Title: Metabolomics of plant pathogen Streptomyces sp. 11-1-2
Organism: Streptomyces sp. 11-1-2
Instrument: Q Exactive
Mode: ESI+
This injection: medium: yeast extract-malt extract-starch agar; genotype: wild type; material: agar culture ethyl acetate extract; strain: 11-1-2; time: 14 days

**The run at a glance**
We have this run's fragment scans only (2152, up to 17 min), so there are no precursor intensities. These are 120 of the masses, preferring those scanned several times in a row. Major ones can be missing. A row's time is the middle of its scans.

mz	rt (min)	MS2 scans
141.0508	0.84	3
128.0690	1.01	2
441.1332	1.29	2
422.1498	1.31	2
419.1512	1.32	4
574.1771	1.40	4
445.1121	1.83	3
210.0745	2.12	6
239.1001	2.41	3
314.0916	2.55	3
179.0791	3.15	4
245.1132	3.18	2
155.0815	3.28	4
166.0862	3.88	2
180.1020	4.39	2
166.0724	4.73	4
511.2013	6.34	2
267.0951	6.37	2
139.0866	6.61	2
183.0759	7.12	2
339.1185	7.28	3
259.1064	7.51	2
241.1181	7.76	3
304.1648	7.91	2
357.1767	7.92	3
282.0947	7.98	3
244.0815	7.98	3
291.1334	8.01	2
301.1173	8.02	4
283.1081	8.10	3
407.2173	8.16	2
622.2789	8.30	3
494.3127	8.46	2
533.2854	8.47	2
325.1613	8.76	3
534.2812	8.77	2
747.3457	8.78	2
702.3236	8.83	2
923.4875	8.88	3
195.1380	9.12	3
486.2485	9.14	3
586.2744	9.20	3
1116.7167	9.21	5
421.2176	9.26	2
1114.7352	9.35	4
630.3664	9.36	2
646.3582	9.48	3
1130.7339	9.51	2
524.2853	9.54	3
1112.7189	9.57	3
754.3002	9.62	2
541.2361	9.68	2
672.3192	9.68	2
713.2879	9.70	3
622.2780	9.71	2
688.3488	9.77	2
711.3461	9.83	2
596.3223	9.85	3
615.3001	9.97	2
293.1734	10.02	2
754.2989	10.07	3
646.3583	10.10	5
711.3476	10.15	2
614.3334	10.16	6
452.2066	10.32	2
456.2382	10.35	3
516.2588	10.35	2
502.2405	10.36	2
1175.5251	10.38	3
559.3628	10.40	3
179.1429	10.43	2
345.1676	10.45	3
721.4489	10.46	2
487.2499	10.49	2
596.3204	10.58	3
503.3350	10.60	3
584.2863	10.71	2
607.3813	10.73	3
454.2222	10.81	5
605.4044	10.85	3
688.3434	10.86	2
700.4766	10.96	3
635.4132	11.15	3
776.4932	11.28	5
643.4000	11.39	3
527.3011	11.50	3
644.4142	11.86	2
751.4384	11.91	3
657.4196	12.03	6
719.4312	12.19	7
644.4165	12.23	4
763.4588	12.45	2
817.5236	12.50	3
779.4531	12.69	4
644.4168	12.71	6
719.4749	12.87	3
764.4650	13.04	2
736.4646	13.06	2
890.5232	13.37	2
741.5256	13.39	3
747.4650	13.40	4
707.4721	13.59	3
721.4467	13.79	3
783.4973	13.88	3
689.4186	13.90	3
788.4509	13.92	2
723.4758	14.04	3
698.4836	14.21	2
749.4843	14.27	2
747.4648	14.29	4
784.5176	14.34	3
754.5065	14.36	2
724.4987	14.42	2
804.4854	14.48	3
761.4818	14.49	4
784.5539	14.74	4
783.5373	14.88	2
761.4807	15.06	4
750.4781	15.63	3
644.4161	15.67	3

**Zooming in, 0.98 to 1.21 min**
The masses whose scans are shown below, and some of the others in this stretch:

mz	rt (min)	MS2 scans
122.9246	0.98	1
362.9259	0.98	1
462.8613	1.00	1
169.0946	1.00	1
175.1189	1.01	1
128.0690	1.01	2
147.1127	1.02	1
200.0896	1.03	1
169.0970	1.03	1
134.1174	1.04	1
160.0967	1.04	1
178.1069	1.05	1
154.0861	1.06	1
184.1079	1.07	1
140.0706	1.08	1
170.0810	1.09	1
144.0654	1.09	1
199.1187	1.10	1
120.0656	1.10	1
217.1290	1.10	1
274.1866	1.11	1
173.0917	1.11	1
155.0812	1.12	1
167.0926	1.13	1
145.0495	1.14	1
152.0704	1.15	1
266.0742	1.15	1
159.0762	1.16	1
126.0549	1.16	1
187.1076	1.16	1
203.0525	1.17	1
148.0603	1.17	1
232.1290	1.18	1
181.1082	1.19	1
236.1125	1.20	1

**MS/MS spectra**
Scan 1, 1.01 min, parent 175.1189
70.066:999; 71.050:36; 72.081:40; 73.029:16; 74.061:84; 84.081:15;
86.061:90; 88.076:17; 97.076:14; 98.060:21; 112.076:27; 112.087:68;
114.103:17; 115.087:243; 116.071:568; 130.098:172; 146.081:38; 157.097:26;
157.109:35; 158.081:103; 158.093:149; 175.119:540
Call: [M+H]+ of C6H14N4O2; best candidate, uncertain: Arginine, NC(N)=NCCCC(N)C(=O)O. Class: Carboxylic acids and derivatives.
Candidates for C6H14N4O2 [M+H]+, with the chance of each: Arginine, NC(N)=NCCCC(N)C(=O)O, p=0.63; none of these, p=0.37
Annotated peaks: m/z 175.119 precursor; m/z 158.093 C6H12N3O2+ (NH3 lost); m/z 130.098 C5H12N3O+ (CH3NO lost); m/z 116.071 C5H10NO2+ (CH5N3 lost); m/z 115.087 C5H11N2O+ (CH4N2O lost); m/z 112.087 C5H10N3+ (CH5NO2 lost); m/z 86.061 C4H8NO+ (C2H7N3O lost); m/z 74.061 C3H8NO+ (C3H7N3O lost); m/z 70.066 C4H8N+ (C2H7N3O2 lost)

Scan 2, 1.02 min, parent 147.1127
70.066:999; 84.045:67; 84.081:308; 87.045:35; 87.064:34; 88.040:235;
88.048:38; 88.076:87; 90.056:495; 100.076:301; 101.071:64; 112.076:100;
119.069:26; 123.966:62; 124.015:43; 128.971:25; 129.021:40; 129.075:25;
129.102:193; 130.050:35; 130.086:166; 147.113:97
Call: Ion formula C6H15N2O2+; adduct and structure open.
Annotated peaks: m/z 147.113 precursor; m/z 130.086 C6H12NO2+ (NH3 lost); m/z 129.102 C6H13N2O+ (H2O lost); m/z 112.076 C6H10NO+ (H2O + NH3 lost); m/z 101.071 C4H9N2O+ (C2H6O lost); m/z 100.076 C5H10NO+ (CH5NO lost); m/z 90.056 C3H8NO2+ (C3H7N lost); m/z 88.076 C4H10NO+ (C2H5NO lost); m/z 88.040 C3H6NO2+ (C3H9N lost); m/z 84.081 C5H10N+ (CH5NO2 lost); m/z 84.045 C4H6NO+; m/z 70.066 C4H8N+ (C2H7NO2 lost)

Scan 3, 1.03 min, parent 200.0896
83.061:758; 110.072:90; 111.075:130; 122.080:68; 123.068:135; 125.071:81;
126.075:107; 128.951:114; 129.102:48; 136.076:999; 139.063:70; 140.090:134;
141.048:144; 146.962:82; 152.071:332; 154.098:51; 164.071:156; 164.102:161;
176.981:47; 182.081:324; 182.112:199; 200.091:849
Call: Ion formula C7H15NNaO4+; adduct and structure open. Another ion of the same compound would help confirm this. Much of the strong signal is not assigned to this ion.

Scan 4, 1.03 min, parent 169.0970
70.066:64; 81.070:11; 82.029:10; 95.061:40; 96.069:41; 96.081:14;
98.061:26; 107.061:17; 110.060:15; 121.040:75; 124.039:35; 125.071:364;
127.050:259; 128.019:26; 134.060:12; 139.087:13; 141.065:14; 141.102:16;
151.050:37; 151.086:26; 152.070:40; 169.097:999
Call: Ion C8H13N2O2+, likely [M+H]+ of C8H12N2O2; structure open.
Annotated peaks: m/z 169.097 precursor; m/z 152.070 C8H10NO2+ (NH3 lost); m/z 151.086 C8H11N2O+ (H2O lost); m/z 141.102 C7H13N2O+ (CO lost); m/z 127.050 C5H7N2O2+ (C3H6 lost); m/z 125.071 C6H9N2O+ (C2H4O lost); m/z 124.039 C6H6NO2+ (C2H7N lost); m/z 121.040 C6H5N2O+; m/z 110.060 C6H8NO+ (C2H5NO lost); m/z 107.061 C6H7N2+ (C2H6O2 lost); m/z 98.061 C5H8NO+ (C3H5NO lost); m/z 95.061 C5H7N2+ (C3H6O2 lost); m/z 70.066 C4H8N+ (C4H5NO2 lost)

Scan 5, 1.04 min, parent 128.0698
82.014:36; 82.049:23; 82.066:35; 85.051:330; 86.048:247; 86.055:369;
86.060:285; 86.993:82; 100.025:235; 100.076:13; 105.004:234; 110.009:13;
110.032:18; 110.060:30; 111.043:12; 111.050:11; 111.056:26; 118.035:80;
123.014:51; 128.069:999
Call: Precursor loses C2H2O to 86.060. Fragments with one fitting formula: 110.060 C6H8NO+, 86.060 C4H8NO+, 82.066 C5H8N+.

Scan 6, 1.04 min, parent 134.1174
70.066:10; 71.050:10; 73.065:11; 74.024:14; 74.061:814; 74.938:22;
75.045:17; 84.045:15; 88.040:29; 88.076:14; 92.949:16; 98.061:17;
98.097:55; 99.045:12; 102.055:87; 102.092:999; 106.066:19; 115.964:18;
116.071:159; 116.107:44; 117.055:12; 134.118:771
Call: Ion C6H16NO2+, likely [M+H]+ of C6H15NO2; structure open.
Candidates for C6H15NO2 [M+H]+, with the chance of each: 2-(propylamino)propane-1,1-diol, CCCNC(C)C(O)O, p=0.09; CC(C)NC(C)C(O)O (in silico), p=0.05; none of these, p=0.86
Annotated peaks: m/z 134.118 precursor; m/z 116.107 C6H14NO+ (H2O lost); m/z 102.092 C5H12NO+ (CH4O lost); m/z 98.097 C6H12N+ (2 H2O lost); m/z 74.061 C3H8NO+ (C3H8O lost)

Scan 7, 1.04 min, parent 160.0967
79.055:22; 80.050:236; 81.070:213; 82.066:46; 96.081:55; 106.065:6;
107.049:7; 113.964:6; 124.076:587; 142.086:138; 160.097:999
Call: Ion C7H14NO3+, likely [M+H]+ of C7H13NO3; structure open.
Annotated peaks: m/z 160.097 precursor; m/z 142.086 C7H12NO2+ (H2O lost); m/z 124.076 C7H10NO+ (2 H2O lost); m/z 96.081 C6H10N+ (CH2O2 + H2O lost); m/z 82.066 C5H8N+ (C2H6O3 lost); m/z 81.070 C6H9+ (CH5NO3 lost); m/z 80.050 C5H6N+

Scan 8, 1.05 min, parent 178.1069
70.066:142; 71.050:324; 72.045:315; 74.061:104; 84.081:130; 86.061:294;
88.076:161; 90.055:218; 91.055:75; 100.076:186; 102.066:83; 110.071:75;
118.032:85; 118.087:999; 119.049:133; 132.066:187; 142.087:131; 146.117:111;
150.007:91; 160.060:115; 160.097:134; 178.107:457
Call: Ion C7H16NO4+, likely [M+H]+ of C7H15NO4; structure open. Class: Carboxylic acids and derivatives.
Candidates for C7H15NO4 [M+H]+, with the chance of each: 2-[(1,3-dihydroxy-2-methylpropan-2-yl)amino]propanoic acid, CC(NC(C)(CO)CO)C(=O)O, p=0.08; CC(CO)NC(C(=O)O)C(C)O, p=0.05; none of these, p=0.87
Annotated peaks: m/z 178.107 precursor; m/z 160.097 C7H14NO3+ (H2O lost); m/z 142.087 C7H12NO2+ (2 H2O lost); m/z 132.066 C5H10NO3+ (C2H6O lost); m/z 118.087 C5H12NO2+ (C2H4O2 lost); m/z 100.076 C5H10NO+ (C2H6O3 lost); m/z 90.055 C3H8NO2+ (C4H8O2 lost); m/z 88.076 C4H10NO+ (C3H6O3 lost); m/z 86.061 C4H8NO+ (C3H8O3 lost); m/z 84.081 C5H10N+ (C2H6O4 lost); m/z 74.061 C3H8NO+ (C4H8O3 lost); m/z 72.045 C3H6NO+ (C4H10O3 lost); m/z 71.050 C4H7O+ (C3H9NO3 lost); m/z 70.066 C4H8N+ (C3H8O4 lost)

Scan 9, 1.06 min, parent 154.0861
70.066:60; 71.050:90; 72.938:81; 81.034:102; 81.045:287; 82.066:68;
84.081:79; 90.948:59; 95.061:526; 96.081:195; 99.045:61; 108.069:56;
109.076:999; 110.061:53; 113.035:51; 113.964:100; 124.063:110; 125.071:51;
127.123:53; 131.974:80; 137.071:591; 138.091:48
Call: Ion formula probably C8H12NO2+. Much of the strong signal is not assigned to this ion.

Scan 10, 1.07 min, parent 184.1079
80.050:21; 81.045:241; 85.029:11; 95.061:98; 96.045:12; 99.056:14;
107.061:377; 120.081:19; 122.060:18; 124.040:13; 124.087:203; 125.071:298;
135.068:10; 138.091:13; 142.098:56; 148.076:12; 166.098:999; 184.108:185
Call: Ion C8H14N3O2+, likely [M+H]+ of C8H13N3O2; structure open.
Candidates for C8H13N3O2 [M+H]+, with the chance of each: N-[(2S)-1-hydroxy-3-(1H-imidazol-5-yl)propan-2-yl]acetamide, CC(=O)NC(CO)Cc1c[nH]cn1 (in silico), p=0.21; none of these, p=0.79
Annotated peaks: m/z 184.108 precursor; m/z 166.098 C8H12N3O+ (H2O lost); m/z 142.098 C6H12N3O+ (C2H2O lost); m/z 125.071 C6H9N2O+ (C2H5NO lost); m/z 124.087 C6H10N3+ (C2H4O2 lost); m/z 107.061 C6H7N2+ (C2H7NO2 lost); m/z 95.061 C5H7N2+ (C3H7NO2 lost); m/z 81.045 C4H5N2+ (C4H9NO2 lost)

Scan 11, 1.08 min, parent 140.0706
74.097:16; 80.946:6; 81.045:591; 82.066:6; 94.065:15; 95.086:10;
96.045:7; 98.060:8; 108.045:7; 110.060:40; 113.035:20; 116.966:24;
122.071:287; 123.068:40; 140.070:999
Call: Ion formula probably C7H10NO2+.

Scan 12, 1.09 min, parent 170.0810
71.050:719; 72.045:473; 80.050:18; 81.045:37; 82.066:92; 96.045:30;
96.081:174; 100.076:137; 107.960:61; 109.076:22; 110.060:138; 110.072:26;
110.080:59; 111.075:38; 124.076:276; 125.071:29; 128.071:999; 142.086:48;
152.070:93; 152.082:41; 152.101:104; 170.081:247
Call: Ion formula C8H12NO3+; adduct and structure open.
Annotated peaks: m/z 170.081 precursor; m/z 152.070 C8H10NO2+ (H2O lost); m/z 142.086 C7H12NO2+ (CO lost); m/z 128.071 C6H10NO2+ (C2H2O lost); m/z 124.076 C7H10NO+ (CH2O2 lost); m/z 110.060 C6H8NO+ (C2H4O2 lost); m/z 100.076 C5H10NO+ (C3H2O2 lost); m/z 96.081 C6H10N+ (C2H2O3 lost); m/z 82.066 C5H8N+ (C3H4O3 lost); m/z 72.045 C3H6NO+ (C5H6O2 lost); m/z 71.050 C4H7O+ (C4H5NO2 lost)

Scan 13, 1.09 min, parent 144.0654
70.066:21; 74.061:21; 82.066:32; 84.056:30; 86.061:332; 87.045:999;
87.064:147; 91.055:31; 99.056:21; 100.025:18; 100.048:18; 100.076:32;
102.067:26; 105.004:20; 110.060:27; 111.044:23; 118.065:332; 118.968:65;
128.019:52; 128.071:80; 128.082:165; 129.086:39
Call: Ion C6H10NO3+, likely [M+H]+ of C6H9NO3; structure open.
Annotated peaks: m/z 87.045 C4H7O2+ (C2H3NO lost); m/z 86.061 C4H8NO+ (C2H2O2 lost)

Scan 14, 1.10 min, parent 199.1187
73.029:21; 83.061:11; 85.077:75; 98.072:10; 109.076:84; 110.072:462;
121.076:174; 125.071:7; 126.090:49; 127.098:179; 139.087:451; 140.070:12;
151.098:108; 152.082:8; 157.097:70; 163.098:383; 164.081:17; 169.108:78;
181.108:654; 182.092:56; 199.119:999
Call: Ion formula C8H15N4O2+; adduct and structure open.
Annotated peaks: m/z 199.119 precursor; m/z 182.092 C8H12N3O2+ (NH3 lost); m/z 181.108 C8H13N4O+ (H2O lost); m/z 169.108 C7H13N4O+ (CH2O lost); m/z 163.098 C8H11N4+ (2 H2O lost); m/z 157.097 C7H13N2O2+ (CH2N2 lost); m/z 151.098 C7H11N4+ (CH4O2 lost); m/z 139.087 C7H11N2O+ (CH4N2O lost); m/z 127.098 C5H11N4+ (C3H4O2 lost); m/z 121.076 C7H9N2+ (CH6N2O2 lost); m/z 110.072 C5H8N3+ (C3H7NO2 lost); m/z 109.076 C6H9N2+ (C2H6N2O2 lost); m/z 85.077 C4H9N2+ (C4H6N2O2 lost)

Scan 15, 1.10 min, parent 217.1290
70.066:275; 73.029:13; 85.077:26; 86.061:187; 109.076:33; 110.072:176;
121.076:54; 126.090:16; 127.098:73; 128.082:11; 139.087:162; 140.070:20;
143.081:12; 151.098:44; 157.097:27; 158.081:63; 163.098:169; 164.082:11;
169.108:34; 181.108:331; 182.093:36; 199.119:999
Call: Ion formula C8H17N4O3+; adduct and structure open. Another ion of the same compound would help confirm this.
Annotated peaks: m/z 199.119 C8H15N4O2+ (H2O lost); m/z 181.108 C8H13N4O+ (2 H2O lost); m/z 163.098 C8H11N4+ (3 H2O lost); m/z 158.081 C7H12NO3+ (CH5N3 lost); m/z 151.098 C7H11N4+; m/z 139.087 C7H11N2O+ (CH6N2O2 lost); m/z 127.098 C5H11N4+ (C3H6O3 lost); m/z 121.076 C7H9N2+; m/z 110.072 C5H8N3+ (C3H9NO3 lost); m/z 86.061 C4H8NO+ (C4H9N3O2 lost); m/z 70.066 C4H8N+ (C4H9N3O3 lost)

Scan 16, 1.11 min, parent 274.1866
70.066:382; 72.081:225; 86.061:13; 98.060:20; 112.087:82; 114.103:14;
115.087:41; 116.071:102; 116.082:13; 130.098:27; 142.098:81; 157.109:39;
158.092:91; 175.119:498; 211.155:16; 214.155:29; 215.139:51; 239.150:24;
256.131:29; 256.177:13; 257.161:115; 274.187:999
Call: Ion C11H24N5O3+, likely [M+H]+ of C11H23N5O3; structure open. Class: Carboxylic acids and derivatives.
Annotated peaks: m/z 274.187 precursor; m/z 257.161 C11H21N4O3+ (NH3 lost); m/z 239.150 C11H19N4O2+ (H2O + NH3 lost); m/z 215.139 C10H19N2O3+ (CH5N3 lost); m/z 214.155 C10H20N3O2+ (CH4N2O lost); m/z 175.119 C6H15N4O2+ (C5H9NO lost); m/z 158.092 C6H12N3O2+ (C5H12N2O lost); m/z 157.109 C6H13N4O+ (C5H11NO2 lost); m/z 142.098 C6H12N3O+ (C5H12N2O2 lost); m/z 130.098 C5H12N3O+ (C6H12N2O2 lost); m/z 116.071 C5H10NO2+ (C6H14N4O lost); m/z 115.087 C5H11N2O+ (C6H13N3O2 lost); m/z 112.087 C5H10N3+ (C6H14N2O3 lost); m/z 72.081 C4H10N+; m/z 70.066 C4H8N+

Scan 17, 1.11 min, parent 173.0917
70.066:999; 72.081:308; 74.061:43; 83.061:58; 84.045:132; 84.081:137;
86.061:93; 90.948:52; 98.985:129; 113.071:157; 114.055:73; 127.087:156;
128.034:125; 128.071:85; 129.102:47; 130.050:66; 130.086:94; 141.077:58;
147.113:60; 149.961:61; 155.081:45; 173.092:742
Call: Ion C7H13N2O3+, likely [M+H]+ of C7H12N2O3; structure open.
Annotated peaks: m/z 173.092 precursor; m/z 155.081 C7H11N2O2+ (H2O lost); m/z 130.086 C6H12NO2+ (HNCO lost); m/z 130.050 C5H8NO3+ (C2H5N lost); m/z 129.102 C6H13N2O+ (CO2 lost); m/z 128.071 C6H10NO2+ (CH3NO lost); m/z 128.034 C5H6NO3+ (C2H7N lost); m/z 127.087 C6H11N2O+ (CH2O2 lost); m/z 114.055 C5H8NO2+ (C2H5NO lost); m/z 113.071 C5H9N2O+ (C2H4O2 lost); m/z 86.061 C4H8NO+ (C3H5NO2 lost); m/z 84.081 C5H10N+ (C2H3NO3 lost); m/z 84.045 C4H6NO+ (C3H7NO2 lost); m/z 83.061 C4H7N2+ (C3H6O3 lost); m/z 74.061 C3H8NO+ (C4H5NO2 lost); m/z 72.081 C4H10N+ (C3H3NO3 lost); m/z 70.066 C4H8N+ (C3H5NO3 lost)

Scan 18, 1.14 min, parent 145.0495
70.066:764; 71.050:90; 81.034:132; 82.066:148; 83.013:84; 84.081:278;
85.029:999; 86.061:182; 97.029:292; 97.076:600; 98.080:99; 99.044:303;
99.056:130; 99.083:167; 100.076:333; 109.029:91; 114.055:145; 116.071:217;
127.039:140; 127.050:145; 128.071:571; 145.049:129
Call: Precursor loses H2O to 127.039, CH2O2 to 99.044, C2H4O2 to 85.029, CH2O2 + H2O to 81.034. Fragments with one fitting formula: 127.039 C6H7O3+, 99.056 C4H7N2O+, 99.044 C5H7O2+, 97.029 C5H5O2+, 85.029 C4H5O2+, 83.013 C4H3O2+, 82.066 C5H8N+, 81.034 C5H5O+.

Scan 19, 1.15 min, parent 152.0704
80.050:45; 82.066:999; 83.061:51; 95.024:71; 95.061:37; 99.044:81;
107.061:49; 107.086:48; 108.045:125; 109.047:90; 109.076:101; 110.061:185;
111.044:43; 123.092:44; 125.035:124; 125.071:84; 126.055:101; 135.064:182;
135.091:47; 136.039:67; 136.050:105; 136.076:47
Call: Ion formula probably C8H10NO2+.
Annotated peaks: m/z 136.039 C7H6NO2+ (CH4 lost); m/z 126.055 C6H8NO2+ (C2H2 lost); m/z 111.044 C6H7O2+ (C2H3N lost); m/z 110.061 C6H8NO+ (C2H2O lost); m/z 108.045 C6H6NO+ (C2H4O lost); m/z 99.044 C5H7O2+ (C3H3N lost); m/z 82.066 C5H8N+ (C3H2O2 lost); m/z 80.050 C5H6N+ (C3H4O2 lost)

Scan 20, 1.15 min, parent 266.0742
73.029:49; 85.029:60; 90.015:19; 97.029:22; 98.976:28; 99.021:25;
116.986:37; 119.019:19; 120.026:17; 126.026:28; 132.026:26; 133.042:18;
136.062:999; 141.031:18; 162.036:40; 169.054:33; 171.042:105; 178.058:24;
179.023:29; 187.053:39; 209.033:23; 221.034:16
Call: Fragments with one fitting formula: 136.062 C5H6N5+, 85.029 C4H5O2+. Commonly read as 136.062 (protonated adenine), though other structures fit.

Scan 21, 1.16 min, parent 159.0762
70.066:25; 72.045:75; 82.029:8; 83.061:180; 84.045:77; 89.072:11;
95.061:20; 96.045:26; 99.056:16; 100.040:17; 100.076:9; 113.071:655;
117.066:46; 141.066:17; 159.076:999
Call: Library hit: 5-hydroxyectoine; C6H10N2O3; [M+H]+; CC1=NC(C(=O)O)C(O)CN1.
Annotated peaks: m/z 159.076 precursor; m/z 141.066 C6H9N2O2+ (H2O lost); m/z 117.066 C4H9N2O2+ (C2H2O lost); m/z 113.071 C5H9N2O+ (CH2O2 lost); m/z 100.040 C4H6NO2+ (C2H5NO lost); m/z 99.056 C4H7N2O+ (C2H4O2 lost); m/z 96.045 C5H6NO+ (CH5NO2 lost); m/z 95.061 C5H7N2+ (CH2O2 + H2O lost); m/z 89.072 C3H9N2O+ (C3H2O2 lost); m/z 84.045 C4H6NO+ (C2H5NO2 lost); m/z 83.061 C4H7N2+ (C2H4O3 lost); m/z 72.045 C3H6NO+ (C3H5NO2 lost)

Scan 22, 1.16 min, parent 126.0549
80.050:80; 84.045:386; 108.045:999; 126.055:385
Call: Ion formula C6H8NO2+; adduct and structure open. May be an in-source fragment.
Annotated peaks: m/z 126.055 precursor; m/z 108.045 C6H6NO+ (H2O lost); m/z 84.045 C4H6NO+ (C2H2O lost); m/z 80.050 C5H6N+ (CH2O2 lost)

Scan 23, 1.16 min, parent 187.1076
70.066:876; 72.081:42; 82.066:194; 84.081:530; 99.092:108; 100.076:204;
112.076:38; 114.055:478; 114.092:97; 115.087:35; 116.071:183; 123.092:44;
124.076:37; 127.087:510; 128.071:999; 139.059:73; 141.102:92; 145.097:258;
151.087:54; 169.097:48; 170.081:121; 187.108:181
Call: Ion formula C8H15N2O3+; adduct and structure open. Class: Carboxylic acids and derivatives.
Annotated peaks: m/z 187.108 precursor; m/z 170.081 C8H12NO3+ (NH3 lost); m/z 169.097 C8H13N2O2+ (H2O lost); m/z 151.087 C8H11N2O+ (2 H2O lost); m/z 145.097 C6H13N2O2+ (C2H2O lost); m/z 141.102 C7H13N2O+ (CH2O2 lost); m/z 128.071 C6H10NO2+ (C2H5NO lost); m/z 127.087 C6H11N2O+ (C2H4O2 lost); m/z 123.092 C7H11N2+ (CH2O2 + H2O lost); m/z 116.071 C5H10NO2+ (C3H5NO lost); m/z 114.092 C6H12NO+ (C2H3NO2 lost); m/z 114.055 C5H8NO2+ (C3H7NO lost); m/z 100.076 C5H10NO+ (C3H5NO2 lost); m/z 99.092 C5H11N2+ (C3H4O3 lost); m/z 84.081 C5H10N+ (C3H5NO3 lost); m/z 82.066 C5H8N+ (C3H7NO3 lost); m/z 72.081 C4H10N+ (C4H5NO3 lost); m/z 70.066 C4H8N+ (C4H7NO3 lost)

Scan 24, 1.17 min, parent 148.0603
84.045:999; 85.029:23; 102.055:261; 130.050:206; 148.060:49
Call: C5H9NO4, seen as [M+H]+; assigned to glutamic acid, NC(CCC(=O)O)C(=O)O. Class: Carboxylic acids and derivatives.
Candidates for C5H9NO4 [M+H]+, with the chance of each: glutamic acid, NC(CCC(=O)O)C(=O)O, p=0.94; none of these, p=0.06
Annotated peaks: m/z 148.060 precursor; m/z 130.050 C5H8NO3+ (H2O lost); m/z 102.055 C4H8NO2+ (CH2O2 lost); m/z 84.045 C4H6NO+ (CH2O2 + H2O lost)

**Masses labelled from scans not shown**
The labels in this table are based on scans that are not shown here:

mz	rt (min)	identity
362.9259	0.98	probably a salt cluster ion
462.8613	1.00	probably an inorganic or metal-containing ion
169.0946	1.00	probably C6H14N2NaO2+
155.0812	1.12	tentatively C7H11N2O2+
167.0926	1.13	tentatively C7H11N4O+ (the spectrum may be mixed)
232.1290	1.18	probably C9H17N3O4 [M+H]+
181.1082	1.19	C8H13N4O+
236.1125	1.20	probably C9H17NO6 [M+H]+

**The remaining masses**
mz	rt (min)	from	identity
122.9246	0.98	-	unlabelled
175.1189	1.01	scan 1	tentatively Arginine, C6H14N4O2 [M+H]+
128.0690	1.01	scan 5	unlabelled
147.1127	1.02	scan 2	C6H15N2O2+
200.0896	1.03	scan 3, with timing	probably [M+Na]+ of the molecule that gives 178.1069 (C7H15NO4)
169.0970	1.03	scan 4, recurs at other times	probably C8H12N2O2 [M+H]+ (perhaps background, or a peak's tail)
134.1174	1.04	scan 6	probably C6H15NO2 [M+H]+
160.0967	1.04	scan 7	probably C7H13NO3 [M+H]+
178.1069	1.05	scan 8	probably C7H15NO4 [M+H]+
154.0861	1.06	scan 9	tentatively C8H12NO2+ (the spectrum may be mixed)
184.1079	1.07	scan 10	probably C8H13N3O2 [M+H]+
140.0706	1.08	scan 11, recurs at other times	tentatively C7H10NO2+ (perhaps background, or a peak's tail)
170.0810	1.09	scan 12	C8H12NO3+
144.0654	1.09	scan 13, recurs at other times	probably C6H9NO3 [M+H]+ (perhaps background, or a peak's tail)
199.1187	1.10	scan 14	C8H15N4O2+
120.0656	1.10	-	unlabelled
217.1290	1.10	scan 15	probably C8H17N4O3+
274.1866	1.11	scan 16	probably C11H23N5O3 [M+H]+
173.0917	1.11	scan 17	probably C7H12N2O3 [M+H]+
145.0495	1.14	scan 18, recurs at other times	unlabelled (perhaps background, or a peak's tail)
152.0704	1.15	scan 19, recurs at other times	tentatively C8H10NO2+ (perhaps background, or a peak's tail)
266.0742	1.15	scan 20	unlabelled
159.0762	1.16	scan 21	putatively 5-hydroxyectoine, C6H10N2O3 [M+H]+
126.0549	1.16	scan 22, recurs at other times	C6H8NO2+ (perhaps background, or a peak's tail)
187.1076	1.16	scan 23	C8H15N2O3+
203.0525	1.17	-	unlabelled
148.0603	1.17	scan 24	glutamic acid, C5H9NO4 [M+H]+

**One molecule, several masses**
- At 1.05 min, 2 masses probably come from one molecule, C7H15NO4: 178.1069 [M+H]+ and 200.0896 [M+Na]+.